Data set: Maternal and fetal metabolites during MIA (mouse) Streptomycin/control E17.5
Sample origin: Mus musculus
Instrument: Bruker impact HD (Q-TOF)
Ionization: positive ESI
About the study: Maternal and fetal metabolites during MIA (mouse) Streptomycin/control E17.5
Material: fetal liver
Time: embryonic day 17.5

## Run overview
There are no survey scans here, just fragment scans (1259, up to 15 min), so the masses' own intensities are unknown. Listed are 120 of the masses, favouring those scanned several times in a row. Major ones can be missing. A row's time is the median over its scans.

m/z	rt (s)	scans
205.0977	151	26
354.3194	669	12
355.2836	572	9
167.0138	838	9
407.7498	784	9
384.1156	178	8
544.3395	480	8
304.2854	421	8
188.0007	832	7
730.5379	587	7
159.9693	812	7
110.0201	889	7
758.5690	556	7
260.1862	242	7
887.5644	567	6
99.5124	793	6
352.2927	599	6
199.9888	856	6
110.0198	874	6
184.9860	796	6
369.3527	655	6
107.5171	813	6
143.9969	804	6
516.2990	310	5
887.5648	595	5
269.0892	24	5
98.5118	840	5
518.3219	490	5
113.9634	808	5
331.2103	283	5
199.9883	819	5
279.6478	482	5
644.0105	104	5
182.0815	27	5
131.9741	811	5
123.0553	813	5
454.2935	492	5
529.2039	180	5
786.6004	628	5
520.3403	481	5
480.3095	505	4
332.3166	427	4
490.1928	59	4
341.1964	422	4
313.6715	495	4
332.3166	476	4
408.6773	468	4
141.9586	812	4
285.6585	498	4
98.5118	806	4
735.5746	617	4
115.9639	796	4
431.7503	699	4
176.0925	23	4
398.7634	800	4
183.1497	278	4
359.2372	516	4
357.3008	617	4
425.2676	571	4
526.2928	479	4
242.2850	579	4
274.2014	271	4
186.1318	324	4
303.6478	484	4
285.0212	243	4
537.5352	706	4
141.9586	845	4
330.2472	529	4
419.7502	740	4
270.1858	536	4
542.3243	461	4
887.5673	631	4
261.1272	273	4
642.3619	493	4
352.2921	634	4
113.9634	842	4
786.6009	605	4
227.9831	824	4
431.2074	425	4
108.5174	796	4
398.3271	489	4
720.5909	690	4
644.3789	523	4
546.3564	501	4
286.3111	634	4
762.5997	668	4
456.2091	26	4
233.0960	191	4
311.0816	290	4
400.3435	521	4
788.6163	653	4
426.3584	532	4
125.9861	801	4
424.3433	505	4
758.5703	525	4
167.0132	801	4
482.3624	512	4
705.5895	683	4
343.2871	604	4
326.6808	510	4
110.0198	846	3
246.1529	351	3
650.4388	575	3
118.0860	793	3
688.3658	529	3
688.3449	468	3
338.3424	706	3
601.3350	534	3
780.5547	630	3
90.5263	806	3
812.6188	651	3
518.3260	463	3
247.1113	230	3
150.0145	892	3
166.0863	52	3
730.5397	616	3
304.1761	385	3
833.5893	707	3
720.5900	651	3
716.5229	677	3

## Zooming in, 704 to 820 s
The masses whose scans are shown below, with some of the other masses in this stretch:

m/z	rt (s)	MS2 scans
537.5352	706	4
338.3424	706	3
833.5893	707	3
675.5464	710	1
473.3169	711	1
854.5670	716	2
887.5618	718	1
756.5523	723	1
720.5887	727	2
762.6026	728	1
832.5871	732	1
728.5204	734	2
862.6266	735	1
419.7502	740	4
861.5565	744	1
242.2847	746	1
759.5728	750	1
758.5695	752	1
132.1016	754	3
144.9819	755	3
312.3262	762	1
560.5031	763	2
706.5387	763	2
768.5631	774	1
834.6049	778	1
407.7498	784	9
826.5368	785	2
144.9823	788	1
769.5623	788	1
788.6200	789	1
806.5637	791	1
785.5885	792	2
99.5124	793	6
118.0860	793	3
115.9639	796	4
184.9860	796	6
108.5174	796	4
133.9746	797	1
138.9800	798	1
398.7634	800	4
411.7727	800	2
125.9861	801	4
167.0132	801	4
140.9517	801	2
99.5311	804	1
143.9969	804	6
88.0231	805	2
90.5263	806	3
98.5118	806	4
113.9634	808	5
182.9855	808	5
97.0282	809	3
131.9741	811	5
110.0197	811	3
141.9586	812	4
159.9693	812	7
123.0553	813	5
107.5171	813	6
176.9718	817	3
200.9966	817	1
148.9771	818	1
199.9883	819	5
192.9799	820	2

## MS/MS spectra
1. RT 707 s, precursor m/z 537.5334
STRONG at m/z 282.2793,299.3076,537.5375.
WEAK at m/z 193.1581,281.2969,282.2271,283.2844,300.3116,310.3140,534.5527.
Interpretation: [M+H]+ of C34H68N2O2; a weak lead is N-[2-(hexadecanoylamino)ethyl]hexadecanamide, CCCCCCCCCCCCCCCC(=O)NCCNC(=O)CCCCCCCCCCCCCCC or something close to it. A better scan would help confirm this. (p = 0.70)

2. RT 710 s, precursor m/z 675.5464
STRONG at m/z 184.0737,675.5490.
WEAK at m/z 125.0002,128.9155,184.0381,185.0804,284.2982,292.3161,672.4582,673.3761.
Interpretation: Peaks explained: 184.0737 C5H15NO4P+, 184.0381 C4H11NO5P+. Lipid: SM 32:1;O2 (C37H75N2O6P, [M+H]+).

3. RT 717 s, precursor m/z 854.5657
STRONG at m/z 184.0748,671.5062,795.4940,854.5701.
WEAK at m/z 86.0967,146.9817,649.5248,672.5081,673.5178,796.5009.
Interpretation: Fragments: 795.4940 C45H73NaO8P+, 146.9817 C2H5NaO4P+. The ion is C48H82NNaO8P+. (p = 0.97)

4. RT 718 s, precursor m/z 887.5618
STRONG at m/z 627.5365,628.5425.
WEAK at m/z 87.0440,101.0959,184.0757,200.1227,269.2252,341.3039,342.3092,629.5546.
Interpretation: Assigned product ions: 629.5546 C41H73O4+, 627.5365 C41H71O4+, 341.3039 C21H41O3+. Tentatively the lipid PI 38:4 (C47H83O13P, [M+H]+). (p = 0.52)

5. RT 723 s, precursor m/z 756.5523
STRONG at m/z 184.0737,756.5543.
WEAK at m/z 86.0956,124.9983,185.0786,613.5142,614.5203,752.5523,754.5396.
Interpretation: [M+H]+ of PC 34:3, C42H78NO8P (rule-based lipid annotation).

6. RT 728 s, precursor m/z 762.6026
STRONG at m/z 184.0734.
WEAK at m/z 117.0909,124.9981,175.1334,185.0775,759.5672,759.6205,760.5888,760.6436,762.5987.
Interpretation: Assigned product ions: 184.0734 C5H15NO4P+, 175.1334 C9H19O3+. phosphatidylcholine; PC 34:0; C42H84NO8P; [M+H]+. Only the total of carbons and double bonds is known.

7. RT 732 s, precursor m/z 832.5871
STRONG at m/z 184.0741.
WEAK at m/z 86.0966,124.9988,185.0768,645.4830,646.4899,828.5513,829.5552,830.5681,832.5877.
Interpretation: Level 3: PC 40:7 | C48H82NO8P | [M+H]+. Sum composition; the individual chains are not resolved.

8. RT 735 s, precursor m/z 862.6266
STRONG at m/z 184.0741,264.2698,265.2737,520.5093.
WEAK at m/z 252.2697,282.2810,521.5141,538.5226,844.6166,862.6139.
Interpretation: Fragment formulas: 520.5093 C34H66NO2+, 264.2698 C18H34N+. [M+H]+ of C46H87NO13. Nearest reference: Hex2Cer 18:1;O2/16:0; the fit is partial. Double-bond positions are not determined.

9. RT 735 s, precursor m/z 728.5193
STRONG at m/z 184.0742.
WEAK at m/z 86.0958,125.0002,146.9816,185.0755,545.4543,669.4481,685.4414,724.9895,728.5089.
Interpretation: Assigned ions: 184.0742 C5H15NO4P+, 125.0002 C2H6O4P+. PC 32:3, C40H74NO8P, [M+H]+; phosphatidylcholine by its class-specific fragments. Only the total of carbons and double bonds is known.

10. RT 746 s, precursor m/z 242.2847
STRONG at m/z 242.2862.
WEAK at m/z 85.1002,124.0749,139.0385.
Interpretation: The ion is C16H36N+. (p = 1.00)

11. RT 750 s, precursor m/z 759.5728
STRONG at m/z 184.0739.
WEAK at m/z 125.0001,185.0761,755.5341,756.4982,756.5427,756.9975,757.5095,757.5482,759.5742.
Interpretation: Likely the lipid PC 34:2 (C42H80NO8P, [M+H]+). The selected precursor is its M+1 isotope peak. (p = 0.88)

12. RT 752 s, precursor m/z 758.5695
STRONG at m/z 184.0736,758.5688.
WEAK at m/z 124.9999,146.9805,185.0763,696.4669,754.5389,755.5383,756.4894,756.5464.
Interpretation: Peaks explained: 184.0736 C5H15NO4P+, 124.9999 C2H6O4P+. Tentatively the lipid PC 34:2 (C42H80NO8P, [M+H]+). (p = 0.52)

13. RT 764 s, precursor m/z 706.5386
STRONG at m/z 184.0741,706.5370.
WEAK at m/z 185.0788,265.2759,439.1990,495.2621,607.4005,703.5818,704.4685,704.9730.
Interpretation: Fragments are those of a phosphatidylcholine. Mass fits PC 30:0, C38H76NO8P, as [M+H]+. Sum composition; the individual chains are not resolved.

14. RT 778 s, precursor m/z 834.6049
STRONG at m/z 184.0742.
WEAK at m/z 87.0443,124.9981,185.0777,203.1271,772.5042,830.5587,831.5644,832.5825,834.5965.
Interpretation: Fragments: 184.0742 C5H15NO4P+, 87.0443 C4H7O2+. Likely the lipid PC 40:6 (C48H84NO8P, [M+H]+). (p = 0.79)

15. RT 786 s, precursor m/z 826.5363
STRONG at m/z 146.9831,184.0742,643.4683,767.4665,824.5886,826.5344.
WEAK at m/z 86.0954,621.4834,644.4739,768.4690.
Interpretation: Losses from the precursor: C3H9N to 767.4665. Fragments: 767.4665 C43H69NaO8P+, 146.9831 C2H5NaO4P+, 86.0954 C5H12N+. Tentative composition C46H78NNaO8P+. (p = 0.74) Class: Glycerophospholipids.

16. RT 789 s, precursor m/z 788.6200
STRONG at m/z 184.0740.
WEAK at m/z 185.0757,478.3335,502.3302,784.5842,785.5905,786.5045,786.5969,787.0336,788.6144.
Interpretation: Peaks explained: 502.3302 C26H49NO6P+, 184.0740 C5H15NO4P+. PC 36:1, C44H86NO8P, [M+H]+; phosphatidylcholine by its class-specific fragments. Sum composition; the individual chains are not resolved.

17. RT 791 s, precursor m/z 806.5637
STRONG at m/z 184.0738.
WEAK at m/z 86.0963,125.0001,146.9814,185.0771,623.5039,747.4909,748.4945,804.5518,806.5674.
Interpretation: Fragments: 184.0738 C5H15NO4P+, 125.0001 C2H6O4P+. Ion C46H81NO8P+, likely [M+H]+ of C46H80NO8P; structure open. (p = 0.92) Class: Glycerophospholipids.

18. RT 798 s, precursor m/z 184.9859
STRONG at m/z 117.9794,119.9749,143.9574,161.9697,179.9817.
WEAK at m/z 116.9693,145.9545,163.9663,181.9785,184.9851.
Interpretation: Reads as inorganic or metal-containing ion. (p = 0.80)

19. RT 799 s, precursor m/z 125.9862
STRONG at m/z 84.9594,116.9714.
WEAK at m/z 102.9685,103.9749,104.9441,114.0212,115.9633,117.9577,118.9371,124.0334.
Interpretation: Reads as inorganic or metal-containing ion. (p = 0.80)

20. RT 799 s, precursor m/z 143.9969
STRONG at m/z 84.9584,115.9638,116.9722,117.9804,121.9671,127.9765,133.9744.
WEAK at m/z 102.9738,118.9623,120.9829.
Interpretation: Reads as inorganic or metal-containing ion. (p = 0.80)

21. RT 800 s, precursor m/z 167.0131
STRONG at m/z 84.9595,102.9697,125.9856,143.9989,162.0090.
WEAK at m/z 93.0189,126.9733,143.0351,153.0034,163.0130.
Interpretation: Reads as inorganic or metal-containing ion. (p = 0.80)

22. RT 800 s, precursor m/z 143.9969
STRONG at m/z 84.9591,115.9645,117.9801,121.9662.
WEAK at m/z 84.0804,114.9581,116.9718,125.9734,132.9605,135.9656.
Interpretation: Reads as inorganic or metal-containing ion. (p = 0.80)

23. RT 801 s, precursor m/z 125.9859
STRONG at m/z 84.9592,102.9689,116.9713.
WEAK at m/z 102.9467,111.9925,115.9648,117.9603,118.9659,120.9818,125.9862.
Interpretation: Reads as inorganic or metal-containing ion. (p = 0.80)

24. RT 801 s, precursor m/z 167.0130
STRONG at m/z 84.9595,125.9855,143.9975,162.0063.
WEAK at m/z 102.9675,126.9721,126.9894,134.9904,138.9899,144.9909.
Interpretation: Reads as inorganic or metal-containing ion. (p = 0.80)

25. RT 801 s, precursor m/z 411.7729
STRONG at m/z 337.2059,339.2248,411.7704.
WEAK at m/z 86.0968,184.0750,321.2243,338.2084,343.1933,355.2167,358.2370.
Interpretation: Small ions: 86.0968 C5H12N+.

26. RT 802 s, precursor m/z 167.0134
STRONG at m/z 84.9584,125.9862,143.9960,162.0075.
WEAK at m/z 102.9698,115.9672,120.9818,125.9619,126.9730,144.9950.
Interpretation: Reads as inorganic or metal-containing ion. (p = 0.80)

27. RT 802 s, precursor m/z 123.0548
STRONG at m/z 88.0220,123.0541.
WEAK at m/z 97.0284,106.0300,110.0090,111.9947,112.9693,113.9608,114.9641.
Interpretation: Tentative composition C6H7N2O+. A better scan would help confirm this.

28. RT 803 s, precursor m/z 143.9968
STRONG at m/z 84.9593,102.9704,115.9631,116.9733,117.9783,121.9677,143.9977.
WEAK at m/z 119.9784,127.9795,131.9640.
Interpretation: Reads as inorganic or metal-containing ion. (p = 0.80)

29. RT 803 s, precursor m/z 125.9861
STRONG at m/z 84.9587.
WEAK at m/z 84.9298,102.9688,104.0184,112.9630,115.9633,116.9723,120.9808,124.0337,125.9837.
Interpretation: Likely calcium adduct ion: CaC3H4NO2+. (p = 0.89)

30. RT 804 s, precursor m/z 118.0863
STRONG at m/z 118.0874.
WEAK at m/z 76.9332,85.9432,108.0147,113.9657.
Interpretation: The ion is C5H12NO2+.

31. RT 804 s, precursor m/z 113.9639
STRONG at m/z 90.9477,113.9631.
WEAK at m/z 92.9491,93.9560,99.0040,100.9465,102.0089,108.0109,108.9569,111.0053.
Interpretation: Reads as inorganic or metal-containing ion. (p = 0.80)

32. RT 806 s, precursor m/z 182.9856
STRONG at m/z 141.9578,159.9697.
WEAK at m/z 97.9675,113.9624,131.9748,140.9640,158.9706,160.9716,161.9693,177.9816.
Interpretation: Reads as inorganic or metal-containing ion. (p = 0.80)

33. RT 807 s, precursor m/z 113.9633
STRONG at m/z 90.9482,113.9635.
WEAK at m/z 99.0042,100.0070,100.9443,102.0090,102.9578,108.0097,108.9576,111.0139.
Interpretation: Reads as inorganic or metal-containing ion. (p = 0.80)

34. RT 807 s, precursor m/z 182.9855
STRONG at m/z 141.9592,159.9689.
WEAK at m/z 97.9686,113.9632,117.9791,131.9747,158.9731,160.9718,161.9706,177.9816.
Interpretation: Reads as inorganic or metal-containing ion. (p = 0.80)

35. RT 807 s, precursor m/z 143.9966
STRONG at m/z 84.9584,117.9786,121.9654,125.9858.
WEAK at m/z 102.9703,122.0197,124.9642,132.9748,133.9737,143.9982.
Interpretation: Reads as inorganic or metal-containing ion. A better scan would help confirm this. (p = 0.76)

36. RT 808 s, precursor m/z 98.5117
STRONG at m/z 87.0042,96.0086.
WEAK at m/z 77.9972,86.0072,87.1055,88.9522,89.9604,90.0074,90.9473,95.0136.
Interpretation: Unassigned.

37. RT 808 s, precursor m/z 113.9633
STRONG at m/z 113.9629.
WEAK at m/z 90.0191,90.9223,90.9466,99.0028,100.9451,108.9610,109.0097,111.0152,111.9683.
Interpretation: Reads as inorganic or metal-containing ion. (p = 0.80)

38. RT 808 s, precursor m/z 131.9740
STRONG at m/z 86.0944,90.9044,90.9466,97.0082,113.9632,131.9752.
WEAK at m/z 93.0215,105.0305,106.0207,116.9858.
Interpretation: Reads as inorganic or metal-containing ion. A better scan would help confirm this. (p = 0.78)

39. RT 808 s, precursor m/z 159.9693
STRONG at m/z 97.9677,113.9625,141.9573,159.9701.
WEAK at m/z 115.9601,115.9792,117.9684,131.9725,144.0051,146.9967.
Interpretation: Reads as inorganic or metal-containing ion. A better scan would help confirm this. (p = 0.78)

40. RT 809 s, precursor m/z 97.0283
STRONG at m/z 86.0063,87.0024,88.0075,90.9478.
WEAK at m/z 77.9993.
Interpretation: Tentative composition C5H5O2+. A better scan would help confirm this. Much of the strong signal is not assigned to this ion.

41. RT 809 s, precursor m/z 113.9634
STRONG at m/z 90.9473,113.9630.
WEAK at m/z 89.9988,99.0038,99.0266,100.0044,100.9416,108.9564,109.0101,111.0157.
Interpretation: Reads as inorganic or metal-containing ion. (p = 0.80)

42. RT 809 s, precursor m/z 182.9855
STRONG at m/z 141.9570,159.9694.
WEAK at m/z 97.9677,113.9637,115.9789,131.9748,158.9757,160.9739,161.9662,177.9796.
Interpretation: Reads as inorganic or metal-containing ion. (p = 0.80)

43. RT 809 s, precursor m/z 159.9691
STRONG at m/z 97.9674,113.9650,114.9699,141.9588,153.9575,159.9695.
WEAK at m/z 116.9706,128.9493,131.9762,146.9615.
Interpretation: Reads as inorganic or metal-containing ion. A better scan would help confirm this. (p = 0.78)

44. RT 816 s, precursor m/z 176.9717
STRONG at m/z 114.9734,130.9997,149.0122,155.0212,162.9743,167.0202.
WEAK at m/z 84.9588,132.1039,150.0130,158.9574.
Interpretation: Tentative composition CH7O6P2+. Much of the strong signal is not assigned to this ion.

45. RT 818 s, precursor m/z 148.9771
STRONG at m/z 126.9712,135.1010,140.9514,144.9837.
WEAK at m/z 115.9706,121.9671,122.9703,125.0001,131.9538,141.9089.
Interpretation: Losses from the precursor: HCN to 121.9671.

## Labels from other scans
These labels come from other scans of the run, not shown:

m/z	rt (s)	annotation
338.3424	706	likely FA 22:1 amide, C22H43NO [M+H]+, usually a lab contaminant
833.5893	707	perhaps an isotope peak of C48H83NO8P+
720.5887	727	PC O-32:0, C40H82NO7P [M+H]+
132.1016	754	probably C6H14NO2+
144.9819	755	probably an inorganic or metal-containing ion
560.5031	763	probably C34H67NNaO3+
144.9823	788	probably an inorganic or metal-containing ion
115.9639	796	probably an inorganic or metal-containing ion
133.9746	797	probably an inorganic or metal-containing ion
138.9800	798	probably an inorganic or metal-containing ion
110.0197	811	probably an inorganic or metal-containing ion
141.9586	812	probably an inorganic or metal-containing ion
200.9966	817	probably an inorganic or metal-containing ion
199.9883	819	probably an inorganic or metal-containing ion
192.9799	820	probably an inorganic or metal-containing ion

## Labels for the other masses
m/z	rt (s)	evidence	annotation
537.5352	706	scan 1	tentatively N-[2-(hexadecanoylamino)ethyl]hexadecanamide or an isomer, C34H68N2O2 [M+H]+, usually a lab contaminant
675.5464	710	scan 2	SM 32:1;O2, C37H75N2O6P [M+H]+
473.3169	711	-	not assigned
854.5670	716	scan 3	C48H82NNaO8P+
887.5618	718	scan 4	tentatively PI 38:4, C47H83O13P [M+H]+
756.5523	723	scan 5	PC 34:3, C42H78NO8P [M+H]+
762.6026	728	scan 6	PC 34:0, C42H84NO8P [M+H]+
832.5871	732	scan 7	PC 40:7, C48H82NO8P [M+H]+
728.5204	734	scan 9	PC 32:3, C40H74NO8P [M+H]+
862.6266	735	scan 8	tentatively Hex2Cer 18:1;O2/16:0 or an isomer, C46H87NO13 [M+H]+
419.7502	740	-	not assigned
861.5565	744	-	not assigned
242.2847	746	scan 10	C16H36N+
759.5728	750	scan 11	perhaps an isotope peak of C42H81NO8P+
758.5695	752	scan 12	tentatively PC 34:2, C42H80NO8P [M+H]+
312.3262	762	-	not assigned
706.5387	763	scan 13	PC 30:0, C38H76NO8P [M+H]+
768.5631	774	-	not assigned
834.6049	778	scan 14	likely PC 40:6, C48H84NO8P [M+H]+
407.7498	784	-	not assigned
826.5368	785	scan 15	tentatively C46H78NNaO8P+
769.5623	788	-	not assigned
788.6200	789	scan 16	PC 36:1, C44H86NO8P [M+H]+
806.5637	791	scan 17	probably C46H80NO8P [M+H]+
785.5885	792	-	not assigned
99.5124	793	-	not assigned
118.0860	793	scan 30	probably C5H12NO2+
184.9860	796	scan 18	probably an inorganic or metal-containing ion
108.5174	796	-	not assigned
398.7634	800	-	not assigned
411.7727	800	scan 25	not assigned
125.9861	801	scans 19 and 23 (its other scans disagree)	probably an inorganic or metal-containing ion
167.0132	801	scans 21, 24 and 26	probably an inorganic or metal-containing ion
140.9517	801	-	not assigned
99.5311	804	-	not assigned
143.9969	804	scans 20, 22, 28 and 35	probably an inorganic or metal-containing ion
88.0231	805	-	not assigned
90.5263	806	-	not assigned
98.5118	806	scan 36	not assigned
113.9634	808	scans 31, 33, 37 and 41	probably an inorganic or metal-containing ion
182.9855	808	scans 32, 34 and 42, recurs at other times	probably an inorganic or metal-containing ion (perhaps background, or a peak's tail)
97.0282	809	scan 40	tentatively C5H5O2+ (the spectrum may be mixed)
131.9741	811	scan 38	probably an inorganic or metal-containing ion
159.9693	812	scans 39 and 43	probably an inorganic or metal-containing ion
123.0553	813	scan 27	tentatively C6H7N2O+
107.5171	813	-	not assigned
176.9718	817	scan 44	tentatively CH7O6P2+ (the spectrum may be mixed)
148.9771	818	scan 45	not assigned